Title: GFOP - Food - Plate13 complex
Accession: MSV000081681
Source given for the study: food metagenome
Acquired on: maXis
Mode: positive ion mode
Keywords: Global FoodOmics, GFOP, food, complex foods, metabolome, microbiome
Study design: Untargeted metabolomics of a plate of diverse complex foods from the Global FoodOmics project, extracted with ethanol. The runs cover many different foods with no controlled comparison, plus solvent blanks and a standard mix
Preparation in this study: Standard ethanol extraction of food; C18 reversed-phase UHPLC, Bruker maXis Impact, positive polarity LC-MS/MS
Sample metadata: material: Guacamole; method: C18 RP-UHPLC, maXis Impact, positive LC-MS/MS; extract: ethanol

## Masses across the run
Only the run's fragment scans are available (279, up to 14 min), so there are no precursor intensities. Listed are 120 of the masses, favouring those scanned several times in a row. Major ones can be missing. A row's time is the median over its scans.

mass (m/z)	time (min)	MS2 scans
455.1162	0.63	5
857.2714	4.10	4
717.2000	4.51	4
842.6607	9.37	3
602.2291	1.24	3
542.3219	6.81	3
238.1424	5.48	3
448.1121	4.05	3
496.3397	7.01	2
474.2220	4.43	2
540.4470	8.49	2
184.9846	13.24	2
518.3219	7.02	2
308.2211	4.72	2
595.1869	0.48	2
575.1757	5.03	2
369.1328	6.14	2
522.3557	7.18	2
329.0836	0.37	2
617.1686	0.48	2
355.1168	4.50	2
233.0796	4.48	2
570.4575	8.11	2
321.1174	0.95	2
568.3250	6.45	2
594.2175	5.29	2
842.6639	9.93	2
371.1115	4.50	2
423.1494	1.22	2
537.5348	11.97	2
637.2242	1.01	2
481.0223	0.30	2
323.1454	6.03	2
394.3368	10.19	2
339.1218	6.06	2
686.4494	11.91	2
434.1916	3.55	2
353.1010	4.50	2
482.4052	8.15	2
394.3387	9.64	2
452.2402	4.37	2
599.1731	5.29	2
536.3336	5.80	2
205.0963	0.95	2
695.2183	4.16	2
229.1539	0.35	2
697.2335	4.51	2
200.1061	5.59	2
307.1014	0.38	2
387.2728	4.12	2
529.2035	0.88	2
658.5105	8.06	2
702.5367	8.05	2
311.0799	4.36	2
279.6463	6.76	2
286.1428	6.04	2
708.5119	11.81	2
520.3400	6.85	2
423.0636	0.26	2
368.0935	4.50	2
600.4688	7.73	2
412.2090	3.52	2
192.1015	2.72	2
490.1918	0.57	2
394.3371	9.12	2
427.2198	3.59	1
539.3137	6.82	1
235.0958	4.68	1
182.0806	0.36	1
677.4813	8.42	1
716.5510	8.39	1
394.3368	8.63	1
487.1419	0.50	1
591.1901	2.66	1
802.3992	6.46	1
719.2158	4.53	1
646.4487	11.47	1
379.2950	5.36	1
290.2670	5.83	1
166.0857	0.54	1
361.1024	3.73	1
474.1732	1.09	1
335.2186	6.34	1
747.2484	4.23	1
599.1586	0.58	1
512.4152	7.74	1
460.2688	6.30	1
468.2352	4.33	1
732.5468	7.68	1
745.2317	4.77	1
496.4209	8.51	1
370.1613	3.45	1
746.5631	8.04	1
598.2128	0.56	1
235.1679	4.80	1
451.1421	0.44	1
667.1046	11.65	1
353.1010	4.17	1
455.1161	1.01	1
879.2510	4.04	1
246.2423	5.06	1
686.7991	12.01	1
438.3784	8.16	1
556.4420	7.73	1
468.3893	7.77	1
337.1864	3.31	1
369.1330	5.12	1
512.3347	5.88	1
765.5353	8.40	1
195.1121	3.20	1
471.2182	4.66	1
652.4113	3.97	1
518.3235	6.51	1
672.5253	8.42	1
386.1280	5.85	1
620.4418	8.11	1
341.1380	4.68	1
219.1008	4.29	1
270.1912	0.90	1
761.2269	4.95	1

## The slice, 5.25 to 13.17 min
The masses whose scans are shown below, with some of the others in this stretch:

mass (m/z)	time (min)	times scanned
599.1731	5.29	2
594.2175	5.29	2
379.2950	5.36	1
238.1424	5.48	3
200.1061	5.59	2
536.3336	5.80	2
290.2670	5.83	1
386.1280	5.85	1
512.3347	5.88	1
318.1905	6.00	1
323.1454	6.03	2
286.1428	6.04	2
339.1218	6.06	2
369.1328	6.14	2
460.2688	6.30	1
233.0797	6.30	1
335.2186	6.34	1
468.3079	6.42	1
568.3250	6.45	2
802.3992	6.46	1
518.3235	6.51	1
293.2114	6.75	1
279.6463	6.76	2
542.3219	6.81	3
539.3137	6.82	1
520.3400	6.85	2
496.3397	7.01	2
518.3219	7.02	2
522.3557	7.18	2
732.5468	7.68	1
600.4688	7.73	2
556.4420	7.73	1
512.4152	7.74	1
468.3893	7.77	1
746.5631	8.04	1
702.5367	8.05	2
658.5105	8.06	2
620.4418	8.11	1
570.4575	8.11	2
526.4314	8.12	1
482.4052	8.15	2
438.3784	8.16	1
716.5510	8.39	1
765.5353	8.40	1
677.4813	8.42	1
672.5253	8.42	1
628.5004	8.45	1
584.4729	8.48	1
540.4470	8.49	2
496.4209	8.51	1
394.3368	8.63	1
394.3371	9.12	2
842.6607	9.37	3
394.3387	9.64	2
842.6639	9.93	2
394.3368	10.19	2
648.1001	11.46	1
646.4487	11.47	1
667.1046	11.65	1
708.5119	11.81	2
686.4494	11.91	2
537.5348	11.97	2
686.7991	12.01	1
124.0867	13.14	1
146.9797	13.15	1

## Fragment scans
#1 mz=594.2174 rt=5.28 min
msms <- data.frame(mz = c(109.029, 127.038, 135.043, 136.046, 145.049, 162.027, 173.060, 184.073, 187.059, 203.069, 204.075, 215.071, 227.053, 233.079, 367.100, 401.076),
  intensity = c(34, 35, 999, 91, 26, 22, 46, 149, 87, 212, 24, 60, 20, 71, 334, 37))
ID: Ion C28H36NO13+, likely [M+NH4]+ of C28H32O13; structure open. Confidence 0.90.
Assigned peaks:
- 135.043: C8H7O2+
- 173.060: C11H9O2+
- 187.059: C8H11O5+
- 203.069: C12H11O3+
- 215.071: C13H11O3+
- 233.079: C13H13O4+
- 367.100: C17H19O9+

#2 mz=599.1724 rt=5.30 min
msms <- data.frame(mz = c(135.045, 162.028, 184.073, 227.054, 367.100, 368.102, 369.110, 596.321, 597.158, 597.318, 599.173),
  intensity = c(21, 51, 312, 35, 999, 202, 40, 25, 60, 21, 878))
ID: Appears at about the same time as scan 1, and the two masses fit one molecule, C28H32O13, as [M+NH4]+ there and [M+Na]+ here. From this scan alone: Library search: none. Tentative formulas, best first: C28H32NaO13+ 0.57. Top candidate: [M+Na]+ of C28H32O13.

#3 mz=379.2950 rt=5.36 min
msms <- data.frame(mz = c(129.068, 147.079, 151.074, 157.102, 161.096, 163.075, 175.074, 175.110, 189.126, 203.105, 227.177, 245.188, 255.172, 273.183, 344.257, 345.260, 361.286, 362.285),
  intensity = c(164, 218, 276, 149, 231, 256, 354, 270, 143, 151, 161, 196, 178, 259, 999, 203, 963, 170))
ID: Ion C22H39N2O3+, likely [M+H]+ of C22H38N2O3; structure open. Confidence 0.77.
Assigned peaks:
- 147.079: C10H11O+
- 151.074: C9H11O2+
- 157.102: C12H13+
- 161.096: C11H13O+
- 163.075: C10H11O2+
- 175.074: C11H11O2+
- 175.110: C12H15O+
- 189.126: C13H17O+
- 203.105: C13H15O2+
- 245.188: C17H25O+
- 344.257: C22H34NO2+ (loss of H2O + NH3)
- 361.286: C22H37N2O2+ (loss of H2O)

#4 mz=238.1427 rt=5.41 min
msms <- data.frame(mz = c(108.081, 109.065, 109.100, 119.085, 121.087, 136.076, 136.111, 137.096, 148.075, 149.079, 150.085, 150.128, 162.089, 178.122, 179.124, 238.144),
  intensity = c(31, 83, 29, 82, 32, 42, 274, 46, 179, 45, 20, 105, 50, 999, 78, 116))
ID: Ion C13H20NO3+, likely [M+H]+ of C13H19NO3; structure open. Confidence 0.85.
Assigned peaks:
- 109.065: C7H9O+
- 119.085: C9H11+
- 136.076: C8H10NO+
- 136.111: C9H14N+
- 137.096: C9H13O+
- 148.075: C9H10NO+ (loss of C4H10O2)
- 150.128: C10H16N+ (loss of C3H4O3)
- 178.122: C11H16NO+ (loss of C2H4O2)
- 238.144: C13H20NO3+ (precursor)

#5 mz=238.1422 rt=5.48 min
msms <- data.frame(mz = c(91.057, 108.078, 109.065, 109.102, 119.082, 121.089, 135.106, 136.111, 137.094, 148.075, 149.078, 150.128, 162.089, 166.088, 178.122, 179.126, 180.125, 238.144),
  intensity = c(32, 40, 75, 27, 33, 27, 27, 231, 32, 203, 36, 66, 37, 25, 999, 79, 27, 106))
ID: Ion C13H20NO3+, likely [M+H]+ of C13H19NO3; structure open. Confidence 0.86.
Assigned peaks:
- 109.065: C7H9O+
- 136.111: C9H14N+
- 148.075: C9H10NO+ (loss of C4H10O2)
- 150.128: C10H16N+ (loss of C3H4O3)
- 178.122: C11H16NO+ (loss of C2H4O2)
- 238.144: C13H20NO3+ (precursor)

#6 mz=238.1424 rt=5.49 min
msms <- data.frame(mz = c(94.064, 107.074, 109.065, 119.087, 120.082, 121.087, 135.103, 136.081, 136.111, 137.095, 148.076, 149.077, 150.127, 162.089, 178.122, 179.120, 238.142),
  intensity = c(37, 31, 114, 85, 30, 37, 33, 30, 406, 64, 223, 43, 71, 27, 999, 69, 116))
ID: Ion C13H20NO3+, likely [M+H]+ of C13H19NO3; structure open. Confidence 0.85.
Assigned peaks:
- 109.065: C7H9O+
- 136.111: C9H14N+
- 148.076: C9H10NO+ (loss of C4H10O2)
- 150.127: C10H16N+ (loss of C3H4O3)
- 178.122: C11H16NO+ (loss of C2H4O2)
- 238.142: C13H20NO3+ (precursor)

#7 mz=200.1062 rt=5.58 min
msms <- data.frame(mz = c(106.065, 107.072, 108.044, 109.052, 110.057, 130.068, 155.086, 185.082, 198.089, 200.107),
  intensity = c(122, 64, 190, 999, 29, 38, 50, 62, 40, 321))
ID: Ion C13H14NO+, likely [M+H]+ of C13H13NO; structure open. Confidence 1.00. Class: Benzene and substituted derivatives.
Assigned peaks:
- 106.065: C7H8N+ (loss of C6H6O)
- 108.044: C6H6NO+ (loss of C7H8)
- 109.052: C6H7NO+•
- 155.086: C12H11+ (loss of CH3NO)
- 200.107: C13H14NO+ (precursor)

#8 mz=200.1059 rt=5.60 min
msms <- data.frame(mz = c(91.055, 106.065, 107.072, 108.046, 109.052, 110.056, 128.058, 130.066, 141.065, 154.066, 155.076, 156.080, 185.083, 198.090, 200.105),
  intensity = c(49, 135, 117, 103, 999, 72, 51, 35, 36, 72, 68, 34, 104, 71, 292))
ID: Ion C13H14NO+, likely [M+H]+ of C13H13NO; structure open. Confidence 0.97. Class: Benzene and substituted derivatives.
Assigned peaks:
- 106.065: C7H8N+ (loss of C6H6O)
- 107.072: C7H9N+•
- 109.052: C6H7NO+•
- 154.066: C11H8N+ (loss of C2H6O)
- 185.083: C12H11NO+•
- 200.105: C13H14NO+ (precursor)

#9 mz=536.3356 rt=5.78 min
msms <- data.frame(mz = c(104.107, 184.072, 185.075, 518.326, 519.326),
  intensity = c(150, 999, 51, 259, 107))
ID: Ion C26H51NO8P+, likely [M+H]+ of C26H50NO8P; structure open. Confidence 0.80. Class: Glycerophospholipids.
Assigned peaks:
- 104.107: C5H14NO+
- 184.072: C5H15NO4P+
- 518.326: C26H49NO7P+ (loss of H2O)

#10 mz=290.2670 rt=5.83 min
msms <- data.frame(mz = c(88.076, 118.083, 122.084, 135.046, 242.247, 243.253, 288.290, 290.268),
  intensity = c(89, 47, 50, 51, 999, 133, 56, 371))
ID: Ion C16H36NO3+, likely [M+H]+ of C16H35NO3; structure open. Confidence 0.81. Class: Organonitrogen compounds.
Chance of each structure for C16H35NO3 [M+H]+:
- N,N-bis(2-hydroxyethyl)dodecan-1-amine oxide, CCCCCCCCCCCC[N+]([O-])(CCO)CCO 0.46
- none of these 0.54
Assigned peaks:
- 88.076: C4H10NO+
- 242.247: C15H32NO+ (loss of CH4O2)
- 290.268: C16H36NO3+ (precursor)

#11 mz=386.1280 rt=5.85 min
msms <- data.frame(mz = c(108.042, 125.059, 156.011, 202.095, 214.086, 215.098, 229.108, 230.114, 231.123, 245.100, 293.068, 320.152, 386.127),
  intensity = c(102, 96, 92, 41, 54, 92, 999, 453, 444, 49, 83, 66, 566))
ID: Ion C18H20N5O3S+, likely [M+H]+ of C18H19N5O3S; structure open. Confidence 0.98. Class: Benzene and substituted derivatives.
Chance of each structure for C18H19N5O3S [M+H]+:
- Nc1ccc(S(=O)(=O)Nc2nc3ccccc3nc2N2CCOCC2)cc1 0.11
- none of these 0.89
Assigned peaks:
- 108.042: C4H4N4+•
- 125.059: C7H9O2+
- 156.011: C6H6NO2S+
- 214.086: C13H12NO2+
- 229.108: C12H13N4O+
- 231.123: C12H15N4O+
- 245.100: C15H17OS+
- 386.127: C18H20N5O3S+ (precursor)

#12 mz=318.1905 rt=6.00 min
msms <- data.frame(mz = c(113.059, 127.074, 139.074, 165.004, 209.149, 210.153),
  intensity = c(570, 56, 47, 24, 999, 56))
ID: Best ion formula, uncertain: C15H28NO6+. This ion alone may not settle the call. Some main peaks are unassigned, so the spectrum may be mixed.

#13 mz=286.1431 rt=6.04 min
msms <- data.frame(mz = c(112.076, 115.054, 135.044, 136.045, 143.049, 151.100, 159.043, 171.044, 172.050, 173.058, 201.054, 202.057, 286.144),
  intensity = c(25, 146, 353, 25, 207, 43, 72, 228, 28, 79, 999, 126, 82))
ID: [M+H]+, C17H19NO3, O=C(C=CC=Cc1ccc2c(c1)OCO2)N1CCCCC1, Piperine [level 2]. (Alkaloids and derivatives).
Assigned peaks:
- 112.076: C6H10NO+ (*C(=O)N1CCCCC1)
- 115.054: C9H7+
- 135.044: C8H7O2+
- 143.049: C10H7O+
- 159.043: C10H7O2+
- 171.044: C11H7O2+
- 201.054: C12H9O3+ (*C(=O)C=CC=Cc1ccc2c(c1)OCO2)
- 286.144: C17H20NO3+ (precursor)

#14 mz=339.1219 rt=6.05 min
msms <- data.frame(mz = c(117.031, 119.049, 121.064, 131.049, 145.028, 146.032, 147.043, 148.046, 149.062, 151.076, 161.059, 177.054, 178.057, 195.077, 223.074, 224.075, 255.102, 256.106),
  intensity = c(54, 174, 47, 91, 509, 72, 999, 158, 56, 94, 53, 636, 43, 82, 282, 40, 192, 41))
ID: [M+H]+ of Demethoxycurcumin (C20H18O5); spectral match. COc1cc(C=CC(=O)CC(=O)C=Cc2ccc(O)cc2)ccc1O. Belongs to Diarylheptanoids.
Assigned peaks:
- 119.049: C8H7O+ (*C=Cc1ccc(O)cc1)
- 121.064: C8H9O+ (*C=Cc1ccc(O)cc1)
- 131.049: C9H7O+
- 145.028: C9H5O2+
- 147.043: C9H7O2+ coumaroyl acylium
- 151.076: C9H11O2+
- 161.059: C10H9O2+ (*CC(=O)C=Cc1ccc(O)cc1)
- 177.054: C10H9O3+ feruloyl acylium
- 223.074: C15H11O2+
- 255.102: C16H15O3+ (loss of C4H4O2)

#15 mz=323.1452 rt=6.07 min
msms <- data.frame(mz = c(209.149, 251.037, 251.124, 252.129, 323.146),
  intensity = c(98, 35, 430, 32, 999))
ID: Ion C15H24NaO6+, likely [M+Na]+ of C15H24O6; structure open. Confidence 0.78.
Chance of each structure for C15H24O6 [M+Na]+:
- 2-[2-(2-prop-2-enoyloxypropoxy)propoxy]propyl prop-2-enoate, C=CC(=O)OCC(C)OCC(C)OCC(C)OC(=O)C=C 0.14
- C=CC(=O)OC(C)COCC(C)OCC(C)OC(=O)C=C 0.04
- none of these 0.82
Assigned peaks:
- 209.149: C11H22NaO2+
- 251.124: C12H20NaO4+ (loss of C3H4O2)
- 323.146: C15H24NaO6+ (precursor)

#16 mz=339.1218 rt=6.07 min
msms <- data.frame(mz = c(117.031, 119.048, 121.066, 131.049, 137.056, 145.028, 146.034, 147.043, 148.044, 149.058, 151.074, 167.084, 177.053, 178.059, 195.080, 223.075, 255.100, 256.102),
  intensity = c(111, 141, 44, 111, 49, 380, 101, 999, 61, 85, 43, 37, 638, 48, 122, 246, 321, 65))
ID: Comes out with scan 15, and the two masses fit one molecule, C15H24O6, as [M+Na]+ there and [M+K]+ here. From this scan alone: Putatively Demethoxycurcumin (C20H18O5, [M+H]+): COc1cc(C=CC(=O)CC(=O)C=Cc2ccc(O)cc2)ccc1O. Belongs to Phenylpropanoids and polyketides / Diarylheptanoids.
Assigned peaks:
- 131.049: C9H7O+
- 145.028: C9H5O2+
- 147.043: C9H7O2+ coumaroyl acylium
- 149.058: C9H9O2+
- 177.053: C10H9O3+ feruloyl acylium
- 195.080: C14H11O+
- 223.075: C15H11O2+
- 255.100: C16H15O3+ (loss of C4H4O2)

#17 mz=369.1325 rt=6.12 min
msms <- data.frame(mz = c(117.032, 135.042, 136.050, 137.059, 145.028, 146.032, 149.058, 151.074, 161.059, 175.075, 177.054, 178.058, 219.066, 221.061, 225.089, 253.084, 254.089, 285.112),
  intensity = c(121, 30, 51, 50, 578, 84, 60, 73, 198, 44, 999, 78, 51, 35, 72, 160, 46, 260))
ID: curcumin, C21H20O6, [M+H]+, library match (level 2). SMILES O(C)c1cc(C=CC(=O)CC(=O)C=Cc2ccc(O)c(OC)c2)ccc1O The spectrum does not separate it from COc1cc(C=CC(=O)C=C(O)C=Cc2ccc(O)c(OC)c2)ccc1O. Class: Phenylpropanoids and polyketides > Diarylheptanoids.
Assigned peaks:
- 117.032: C8H5O+
- 137.059: C8H9O2+
- 145.028: C9H5O2+
- 149.058: C9H9O2+
- 161.059: C10H9O2+
- 175.075: C11H11O2+
- 177.054: C10H9O3+
- 219.066: C12H11O4+
- 225.089: C15H13O2+
- 253.084: C16H13O3+
- 285.112: C17H17O4+ (loss of C4H4O2)

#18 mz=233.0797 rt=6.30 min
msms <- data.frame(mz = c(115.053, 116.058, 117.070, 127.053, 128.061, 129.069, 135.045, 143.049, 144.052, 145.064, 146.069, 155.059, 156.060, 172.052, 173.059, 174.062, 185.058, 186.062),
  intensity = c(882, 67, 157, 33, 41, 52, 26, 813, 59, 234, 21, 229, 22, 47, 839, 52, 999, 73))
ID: Ion C13H13O4+, likely [M+H]+ of C13H12O4; structure open. Confidence 0.73. Class: Benzodioxoles.
Chance of each structure:
- Samin, OC1OCC2C(c3ccc4c(c3)OCO4)OCC12 as [M+H-H2O]+ 0.08
- O=C1CC(C=Cc2ccc3c(c2)OCO3)CO1 as [M+H]+ (in silico) 0.04
- 5-(1,3-benzodioxol-5-yl)-3-methylpenta-2,4-dienoic acid, CC(C=Cc1ccc2c(c1)OCO2)=CC(=O)O as [M+H]+ 0.04
- none of these 0.84
Assigned peaks:
- 115.053: C9H7+
- 117.070: C9H9+
- 129.069: C10H9+
- 143.049: C10H7O+ (loss of C3H6O3)
- 145.064: C10H9O+ (loss of C3H4O3)
- 173.059: C11H9O2+ (loss of C2H4O2)
- 185.058: C12H9O2+ (loss of CH4O2)

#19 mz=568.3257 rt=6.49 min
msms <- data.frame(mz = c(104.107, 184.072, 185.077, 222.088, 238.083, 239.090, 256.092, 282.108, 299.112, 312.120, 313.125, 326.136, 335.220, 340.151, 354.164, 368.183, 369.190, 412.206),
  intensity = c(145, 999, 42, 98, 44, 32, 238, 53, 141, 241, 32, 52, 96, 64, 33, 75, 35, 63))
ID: Tentatively the lipid PC 18:1;O2 (C26H50NO10P, [M+H]+). Confidence 0.58.
Assigned peaks:
- 104.107: C5H14NO+
- 184.072: C5H15NO4P+
- 222.088: C8H17NO4P+
- 238.083: C8H17NO5P+
- 256.092: C8H19NO6P+
- 282.108: C10H21NO6P+
- 299.112: C14H19O7+
- 326.136: C12H25NO7P+
- 340.151: C13H27NO7P+
- 368.183: C15H31NO7P+
- 412.206: C17H35NO8P+

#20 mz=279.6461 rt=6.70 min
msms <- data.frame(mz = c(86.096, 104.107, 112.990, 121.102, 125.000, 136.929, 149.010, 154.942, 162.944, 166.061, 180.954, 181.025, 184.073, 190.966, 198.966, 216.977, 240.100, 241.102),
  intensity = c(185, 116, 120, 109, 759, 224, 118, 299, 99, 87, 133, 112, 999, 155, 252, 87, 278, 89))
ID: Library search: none. No confident formula.

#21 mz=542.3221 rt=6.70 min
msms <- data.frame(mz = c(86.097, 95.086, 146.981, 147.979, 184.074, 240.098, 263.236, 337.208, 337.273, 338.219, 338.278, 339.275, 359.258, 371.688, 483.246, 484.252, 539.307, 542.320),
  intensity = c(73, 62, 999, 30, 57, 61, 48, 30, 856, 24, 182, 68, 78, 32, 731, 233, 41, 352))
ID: Ion C26H50NNaO7P+, likely [M+Na]+ of C26H50NO7P; structure open. Confidence 0.99. Class: Glycerophospholipids.
Assigned peaks:
- 86.097: C5H12N+
- 95.086: C7H11+
- 146.981: C2H5NaO4P+
- 263.236: C18H31O+
- 337.273: C21H37O3+
- 359.258: C23H35O3+
- 483.246: C23H41NaO7P+ (loss of C3H9N)
- 542.320: C26H50NNaO7P+ (precursor)

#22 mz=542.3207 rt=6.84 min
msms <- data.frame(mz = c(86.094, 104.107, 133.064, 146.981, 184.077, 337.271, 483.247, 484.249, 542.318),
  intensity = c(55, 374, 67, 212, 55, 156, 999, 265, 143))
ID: Ion C26H50NNaO7P+, likely [M+Na]+ of C26H50NO7P; structure open. Confidence 0.99. Class: Glycerophospholipids.
Assigned peaks:
- 104.107: C5H14NO+
- 133.064: C9H9O+
- 146.981: C2H5NaO4P+
- 483.247: C23H41NaO7P+ (loss of C3H9N)
- 542.318: C26H50NNaO7P+ (precursor)

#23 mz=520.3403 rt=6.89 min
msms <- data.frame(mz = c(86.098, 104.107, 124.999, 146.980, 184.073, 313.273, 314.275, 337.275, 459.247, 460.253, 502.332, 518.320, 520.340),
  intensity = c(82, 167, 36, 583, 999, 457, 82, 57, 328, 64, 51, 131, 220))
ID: Appears at about the same time as scan 21, and together they fit one molecule, C26H50NO7P, as [M+Na]+ there and [M+H]+ here. Tentatively the lipid LPC 18:2 (C26H50NO7P, [M+H]+). Confidence 0.54.
Assigned peaks:
- 104.107: C5H14NO+
- 184.073: C5H15NO4P+
- 313.273: C19H37O3+
- 520.340: C26H51NO7P+ (precursor)

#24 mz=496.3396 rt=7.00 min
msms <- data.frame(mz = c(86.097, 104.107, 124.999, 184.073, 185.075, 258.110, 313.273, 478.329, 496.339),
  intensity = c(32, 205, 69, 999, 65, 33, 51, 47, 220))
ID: LPC 16:0, C24H50NO7P, [M+H]+; lysophosphatidylcholine by its class-specific fragments.
Assigned peaks:
- 104.107: C5H14NO+
- 124.999: C2H6O4P+
- 184.073: C5H15NO4P+
- 313.273: C19H37O3+
- 478.329: C24H49NO6P+ (loss of H2O)
- 496.339: C24H51NO7P+ (precursor)

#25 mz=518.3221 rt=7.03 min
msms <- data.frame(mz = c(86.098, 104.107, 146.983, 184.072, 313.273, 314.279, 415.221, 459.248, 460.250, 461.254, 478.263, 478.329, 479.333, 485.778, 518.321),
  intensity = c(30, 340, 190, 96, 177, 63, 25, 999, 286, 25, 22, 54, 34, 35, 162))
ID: Comes out with scan 24, and together they fit one molecule, C24H50NO7P, as [M+H]+ there and [M+Na]+ here. Level 3: C24H50NO7P | [M+Na]+ | LPC 16:0 or isomer. Belongs to lysophosphatidylcholine.
Assigned peaks:
- 104.107: C5H14NO+
- 313.273: C19H37O3+
- 415.221: C19H37NaO6P+
- 459.248: C21H41NaO7P+ (loss of C3H9N)
- 518.321: C24H50NNaO7P+ (precursor)

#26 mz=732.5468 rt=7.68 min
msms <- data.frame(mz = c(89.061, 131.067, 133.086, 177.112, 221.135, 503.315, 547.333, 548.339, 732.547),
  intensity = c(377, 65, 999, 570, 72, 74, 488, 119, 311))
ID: Ion C36H78NO13+, likely [M+NH4]+ of C36H74O13; structure open. Confidence 0.86. Class: Organooxygen compounds.
Chance of each structure for C36H74O13 [M+NH4]+:
- CCCCCCCCCCCCOCCOCCOCCOCCOCCOCCOCCOCCOCCOCCOCCOCCO 0.24
- CCCCCCCCCCC(C)OCCOCCOCCOCCOCCOCCOCCOCCOCCOCCOCCOCCO (in silico) 0.04
- none of these 0.72
Assigned peaks:
- 133.086: C6H13O3+
- 177.112: C8H17O4+
- 547.333: C24H51O13+
- 732.547: C36H78NO13+ (precursor)

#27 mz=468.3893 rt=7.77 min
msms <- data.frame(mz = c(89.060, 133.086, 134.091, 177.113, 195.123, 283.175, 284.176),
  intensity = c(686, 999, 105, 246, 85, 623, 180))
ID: Ion C24H54NO7+, likely [M+NH4]+ of C24H50O7; structure open. Confidence 0.93. Class: Organooxygen compounds.
Assigned peaks:
- 195.123: C8H19O5+
- 283.175: C12H27O7+

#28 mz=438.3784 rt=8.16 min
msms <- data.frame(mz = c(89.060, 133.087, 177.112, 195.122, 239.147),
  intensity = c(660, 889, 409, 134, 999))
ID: Ion formula C23H52NO6+; adduct and structure open. This scan alone may not settle the call.

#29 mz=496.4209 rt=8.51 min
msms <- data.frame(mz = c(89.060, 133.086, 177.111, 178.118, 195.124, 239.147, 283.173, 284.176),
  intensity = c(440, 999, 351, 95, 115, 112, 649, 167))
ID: Ion C26H58NO7+, likely [M+NH4]+ of C26H54O7; structure open. Confidence 0.90. Class: Organooxygen compounds.
Assigned peaks:
- 195.124: C11H17NO2+•
- 239.147: C10H23O6+
- 283.173: C12H27O7+

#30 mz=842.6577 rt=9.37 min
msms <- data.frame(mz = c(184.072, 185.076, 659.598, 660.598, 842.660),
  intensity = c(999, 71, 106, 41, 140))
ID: Fragments are those of a phosphatidylcholine. Mass fits PC 40:2, C48H92NO8P, as [M+H]+.
Assigned peaks:
- 184.072: C5H15NO4P+
- 842.660: C48H93NO8P+ (precursor)

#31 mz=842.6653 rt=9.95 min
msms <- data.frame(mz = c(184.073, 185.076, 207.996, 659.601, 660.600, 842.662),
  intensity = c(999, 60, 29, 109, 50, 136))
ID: Level 3: PC 40:2 | C48H92NO8P | [M+H]+.
Assigned peaks:
- 184.073: C5H15NO4P+
- 660.600: C39H83NO4P+
- 842.662: C48H93NO8P+ (precursor)

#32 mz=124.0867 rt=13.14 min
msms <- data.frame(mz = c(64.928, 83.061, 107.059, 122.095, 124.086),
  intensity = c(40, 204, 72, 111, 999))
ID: Ion formula C6H10N3+; adduct and structure open. Confidence 1.00.
Assigned peaks:
- 83.061: C4H7N2+ (loss of C2H3N)
- 107.059: C6H7N2+ (loss of NH3)
- 124.086: C6H10N3+ (precursor)

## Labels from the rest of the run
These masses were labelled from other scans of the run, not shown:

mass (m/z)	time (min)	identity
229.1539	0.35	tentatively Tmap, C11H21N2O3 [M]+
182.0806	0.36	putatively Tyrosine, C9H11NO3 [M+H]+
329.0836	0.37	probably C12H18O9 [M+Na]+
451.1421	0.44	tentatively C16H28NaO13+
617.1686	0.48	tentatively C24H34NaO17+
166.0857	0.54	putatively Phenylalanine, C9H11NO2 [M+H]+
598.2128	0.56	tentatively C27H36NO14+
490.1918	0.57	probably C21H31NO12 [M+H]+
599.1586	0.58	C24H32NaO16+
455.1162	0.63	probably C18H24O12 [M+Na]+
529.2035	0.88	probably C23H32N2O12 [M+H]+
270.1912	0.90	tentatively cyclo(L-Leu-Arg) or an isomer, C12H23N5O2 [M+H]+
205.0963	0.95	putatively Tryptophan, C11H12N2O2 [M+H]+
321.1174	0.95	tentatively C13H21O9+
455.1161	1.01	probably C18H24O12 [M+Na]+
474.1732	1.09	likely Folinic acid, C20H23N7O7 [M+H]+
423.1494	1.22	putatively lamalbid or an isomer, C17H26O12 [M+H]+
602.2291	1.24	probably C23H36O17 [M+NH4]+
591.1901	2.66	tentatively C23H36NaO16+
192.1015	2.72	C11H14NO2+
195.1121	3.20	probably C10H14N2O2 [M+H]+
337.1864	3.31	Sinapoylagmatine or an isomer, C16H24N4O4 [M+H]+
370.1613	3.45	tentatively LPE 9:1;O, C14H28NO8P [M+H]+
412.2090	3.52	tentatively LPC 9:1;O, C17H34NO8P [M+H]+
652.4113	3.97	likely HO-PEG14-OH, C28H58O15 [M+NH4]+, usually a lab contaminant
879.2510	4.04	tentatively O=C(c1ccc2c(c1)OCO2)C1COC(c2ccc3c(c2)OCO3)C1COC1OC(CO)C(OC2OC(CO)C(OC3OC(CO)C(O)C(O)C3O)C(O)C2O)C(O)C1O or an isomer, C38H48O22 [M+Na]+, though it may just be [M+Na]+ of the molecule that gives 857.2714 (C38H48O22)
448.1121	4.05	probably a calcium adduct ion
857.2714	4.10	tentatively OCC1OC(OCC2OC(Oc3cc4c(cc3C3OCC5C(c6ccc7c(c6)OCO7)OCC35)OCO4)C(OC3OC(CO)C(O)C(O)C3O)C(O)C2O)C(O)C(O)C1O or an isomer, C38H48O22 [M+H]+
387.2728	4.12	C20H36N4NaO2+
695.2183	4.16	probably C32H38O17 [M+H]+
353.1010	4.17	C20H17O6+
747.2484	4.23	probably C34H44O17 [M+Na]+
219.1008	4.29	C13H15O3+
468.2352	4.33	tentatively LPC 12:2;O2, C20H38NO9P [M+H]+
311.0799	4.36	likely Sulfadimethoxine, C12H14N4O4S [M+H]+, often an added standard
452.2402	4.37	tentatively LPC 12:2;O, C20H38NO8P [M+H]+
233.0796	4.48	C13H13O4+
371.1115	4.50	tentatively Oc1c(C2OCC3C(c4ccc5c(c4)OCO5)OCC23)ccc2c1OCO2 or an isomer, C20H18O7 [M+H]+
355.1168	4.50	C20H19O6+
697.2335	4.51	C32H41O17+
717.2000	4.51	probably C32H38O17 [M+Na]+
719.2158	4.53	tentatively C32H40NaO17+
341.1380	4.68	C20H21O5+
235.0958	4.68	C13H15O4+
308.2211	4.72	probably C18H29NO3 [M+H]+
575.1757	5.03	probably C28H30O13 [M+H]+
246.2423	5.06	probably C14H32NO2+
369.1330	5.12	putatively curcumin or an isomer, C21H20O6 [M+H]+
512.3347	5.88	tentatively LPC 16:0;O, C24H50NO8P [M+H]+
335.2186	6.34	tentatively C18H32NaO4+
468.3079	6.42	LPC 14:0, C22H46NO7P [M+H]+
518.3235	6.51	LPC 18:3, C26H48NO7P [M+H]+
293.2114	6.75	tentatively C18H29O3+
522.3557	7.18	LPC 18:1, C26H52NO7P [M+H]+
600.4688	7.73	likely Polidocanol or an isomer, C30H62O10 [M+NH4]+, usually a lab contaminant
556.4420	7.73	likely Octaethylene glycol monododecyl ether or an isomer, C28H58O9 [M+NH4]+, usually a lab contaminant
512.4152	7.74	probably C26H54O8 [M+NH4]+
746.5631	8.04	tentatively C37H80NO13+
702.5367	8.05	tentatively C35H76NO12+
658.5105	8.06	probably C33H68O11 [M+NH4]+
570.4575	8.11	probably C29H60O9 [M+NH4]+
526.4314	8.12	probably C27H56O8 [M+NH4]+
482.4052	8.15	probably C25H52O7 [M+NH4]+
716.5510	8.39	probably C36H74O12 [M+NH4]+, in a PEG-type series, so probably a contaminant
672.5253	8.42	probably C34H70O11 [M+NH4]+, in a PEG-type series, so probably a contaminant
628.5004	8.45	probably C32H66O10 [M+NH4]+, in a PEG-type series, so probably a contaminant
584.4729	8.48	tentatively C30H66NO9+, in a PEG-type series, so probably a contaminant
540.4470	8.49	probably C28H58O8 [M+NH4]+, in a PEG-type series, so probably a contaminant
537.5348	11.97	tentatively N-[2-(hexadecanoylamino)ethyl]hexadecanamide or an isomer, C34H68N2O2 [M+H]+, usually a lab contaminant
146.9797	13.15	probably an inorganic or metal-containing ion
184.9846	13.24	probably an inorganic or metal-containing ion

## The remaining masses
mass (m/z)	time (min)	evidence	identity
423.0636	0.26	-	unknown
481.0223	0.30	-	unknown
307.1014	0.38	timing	probably [M+H]+ of the molecule that gives 329.0836 (C12H18O9)
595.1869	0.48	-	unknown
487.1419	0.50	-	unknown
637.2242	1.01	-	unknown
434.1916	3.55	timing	probably [M+Na]+ of the molecule that gives 412.2090 (tentatively LPC 9:1;O)
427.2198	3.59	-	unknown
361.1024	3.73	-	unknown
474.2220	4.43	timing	probably [M+Na]+ of the molecule that gives 452.2402 (tentatively LPC 12:2;O)
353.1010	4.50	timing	probably [M+H-H2O]+ of the molecule that gives 371.1115 (C20H18O7)
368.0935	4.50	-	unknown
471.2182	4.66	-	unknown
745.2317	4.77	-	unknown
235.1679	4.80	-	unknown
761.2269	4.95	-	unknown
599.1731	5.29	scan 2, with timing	probably [M+Na]+ of the molecule that gives 594.2175 (C28H32O13)
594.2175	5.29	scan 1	probably C28H32O13 [M+NH4]+
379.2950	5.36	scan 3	probably C22H38N2O3 [M+H]+
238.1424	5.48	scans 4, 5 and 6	probably C13H19NO3 [M+H]+
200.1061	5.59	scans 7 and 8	probably C13H13NO [M+H]+
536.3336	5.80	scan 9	probably C26H50NO8P [M+H]+
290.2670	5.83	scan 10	probably C16H35NO3 [M+H]+
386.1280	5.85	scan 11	probably C18H19N5O3S [M+H]+
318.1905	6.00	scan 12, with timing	probably [M+NH4]+ of the molecule that gives 323.1454 (C15H24O6)
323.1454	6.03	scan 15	probably C15H24O6 [M+Na]+
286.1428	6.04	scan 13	putatively Piperine, C17H19NO3 [M+H]+
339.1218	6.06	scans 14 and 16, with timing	putatively Demethoxycurcumin, C20H18O5 [M+H]+, though it may just be [M+K]+ of the molecule that gives 323.1454 (C15H24O6)
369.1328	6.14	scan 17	putatively curcumin or an isomer, C21H20O6 [M+H]+
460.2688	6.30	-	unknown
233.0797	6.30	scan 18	probably C13H12O4 [M+H]+
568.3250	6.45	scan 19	tentatively PC 18:1;O2, C26H50NO10P [M+H]+
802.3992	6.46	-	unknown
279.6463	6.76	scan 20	unknown
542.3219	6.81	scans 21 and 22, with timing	probably [M+Na]+ of the molecule that gives 520.3400 (tentatively LPC 18:2)
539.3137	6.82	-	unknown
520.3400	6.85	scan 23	tentatively LPC 18:2, C26H50NO7P [M+H]+
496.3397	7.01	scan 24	LPC 16:0, C24H50NO7P [M+H]+
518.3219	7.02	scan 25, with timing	probably [M+Na]+ of the molecule that gives 496.3397 (LPC 16:0)
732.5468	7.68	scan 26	probably C36H74O13 [M+NH4]+
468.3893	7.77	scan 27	probably C24H50O7 [M+NH4]+
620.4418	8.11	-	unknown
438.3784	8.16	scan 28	probably C23H52NO6+
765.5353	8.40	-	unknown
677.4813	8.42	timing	probably [M+Na]+ of the molecule that gives 672.5253 (C34H70O11), in a PEG-type series, so probably a contaminant
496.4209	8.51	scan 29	probably C26H54O7 [M+NH4]+, in a PEG-type series, so probably a contaminant
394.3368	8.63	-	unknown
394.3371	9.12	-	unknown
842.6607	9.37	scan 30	PC 40:2, C48H92NO8P [M+H]+
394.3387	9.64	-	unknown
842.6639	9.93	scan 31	PC 40:2, C48H92NO8P [M+H]+
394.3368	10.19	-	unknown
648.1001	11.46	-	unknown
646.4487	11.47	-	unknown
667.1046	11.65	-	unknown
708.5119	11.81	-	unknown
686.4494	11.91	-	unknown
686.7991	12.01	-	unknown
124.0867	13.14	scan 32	C6H10N3+

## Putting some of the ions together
- At 0.37 min, 2 masses probably come from one molecule, C12H18O9: 329.0836 [M+Na]+ and 307.1014 [M+H]+.
- At 3.52 min, 2 masses probably come from one molecule, tentatively LPC 9:1;O (C17H34NO8P): 412.2090 [M+H]+ and 434.1916 [M+Na]+.
- At 4.37 min, 2 masses probably come from one molecule, tentatively LPC 12:2;O (C20H38NO8P): 452.2402 [M+H]+ and 474.2220 [M+Na]+.
- At 4.50 min, 2 masses probably come from one molecule, tentatively Oc1c(C2OCC3C(c4ccc5c(c4)OCO5)OCC23)ccc2c1OCO2 or an isomer (C20H18O7): 371.1115 [M+H]+ and 353.1010 [M+H-H2O]+.
- At 5.29 min, 2 masses probably come from one molecule, C28H32O13: 594.2175 [M+NH4]+ and 599.1731 [M+Na]+.
- At 6.03 min, 2 masses probably come from one molecule, C15H24O6: 323.1454 [M+Na]+ and 318.1905 [M+NH4]+.
- At 6.85 min, 2 masses probably come from one molecule, tentatively LPC 18:2 (C26H50NO7P): 520.3400 [M+H]+ and 542.3219 [M+Na]+.
- At 7.01 min, 2 masses probably come from one molecule, LPC 16:0 (C24H50NO7P): 496.3397 [M+H]+ and 518.3219 [M+Na]+.
- At 8.42 min, 2 masses probably come from one molecule, C34H70O11, in a PEG-type series, so probably a contaminant: 672.5253 [M+NH4]+ and 677.4813 [M+Na]+.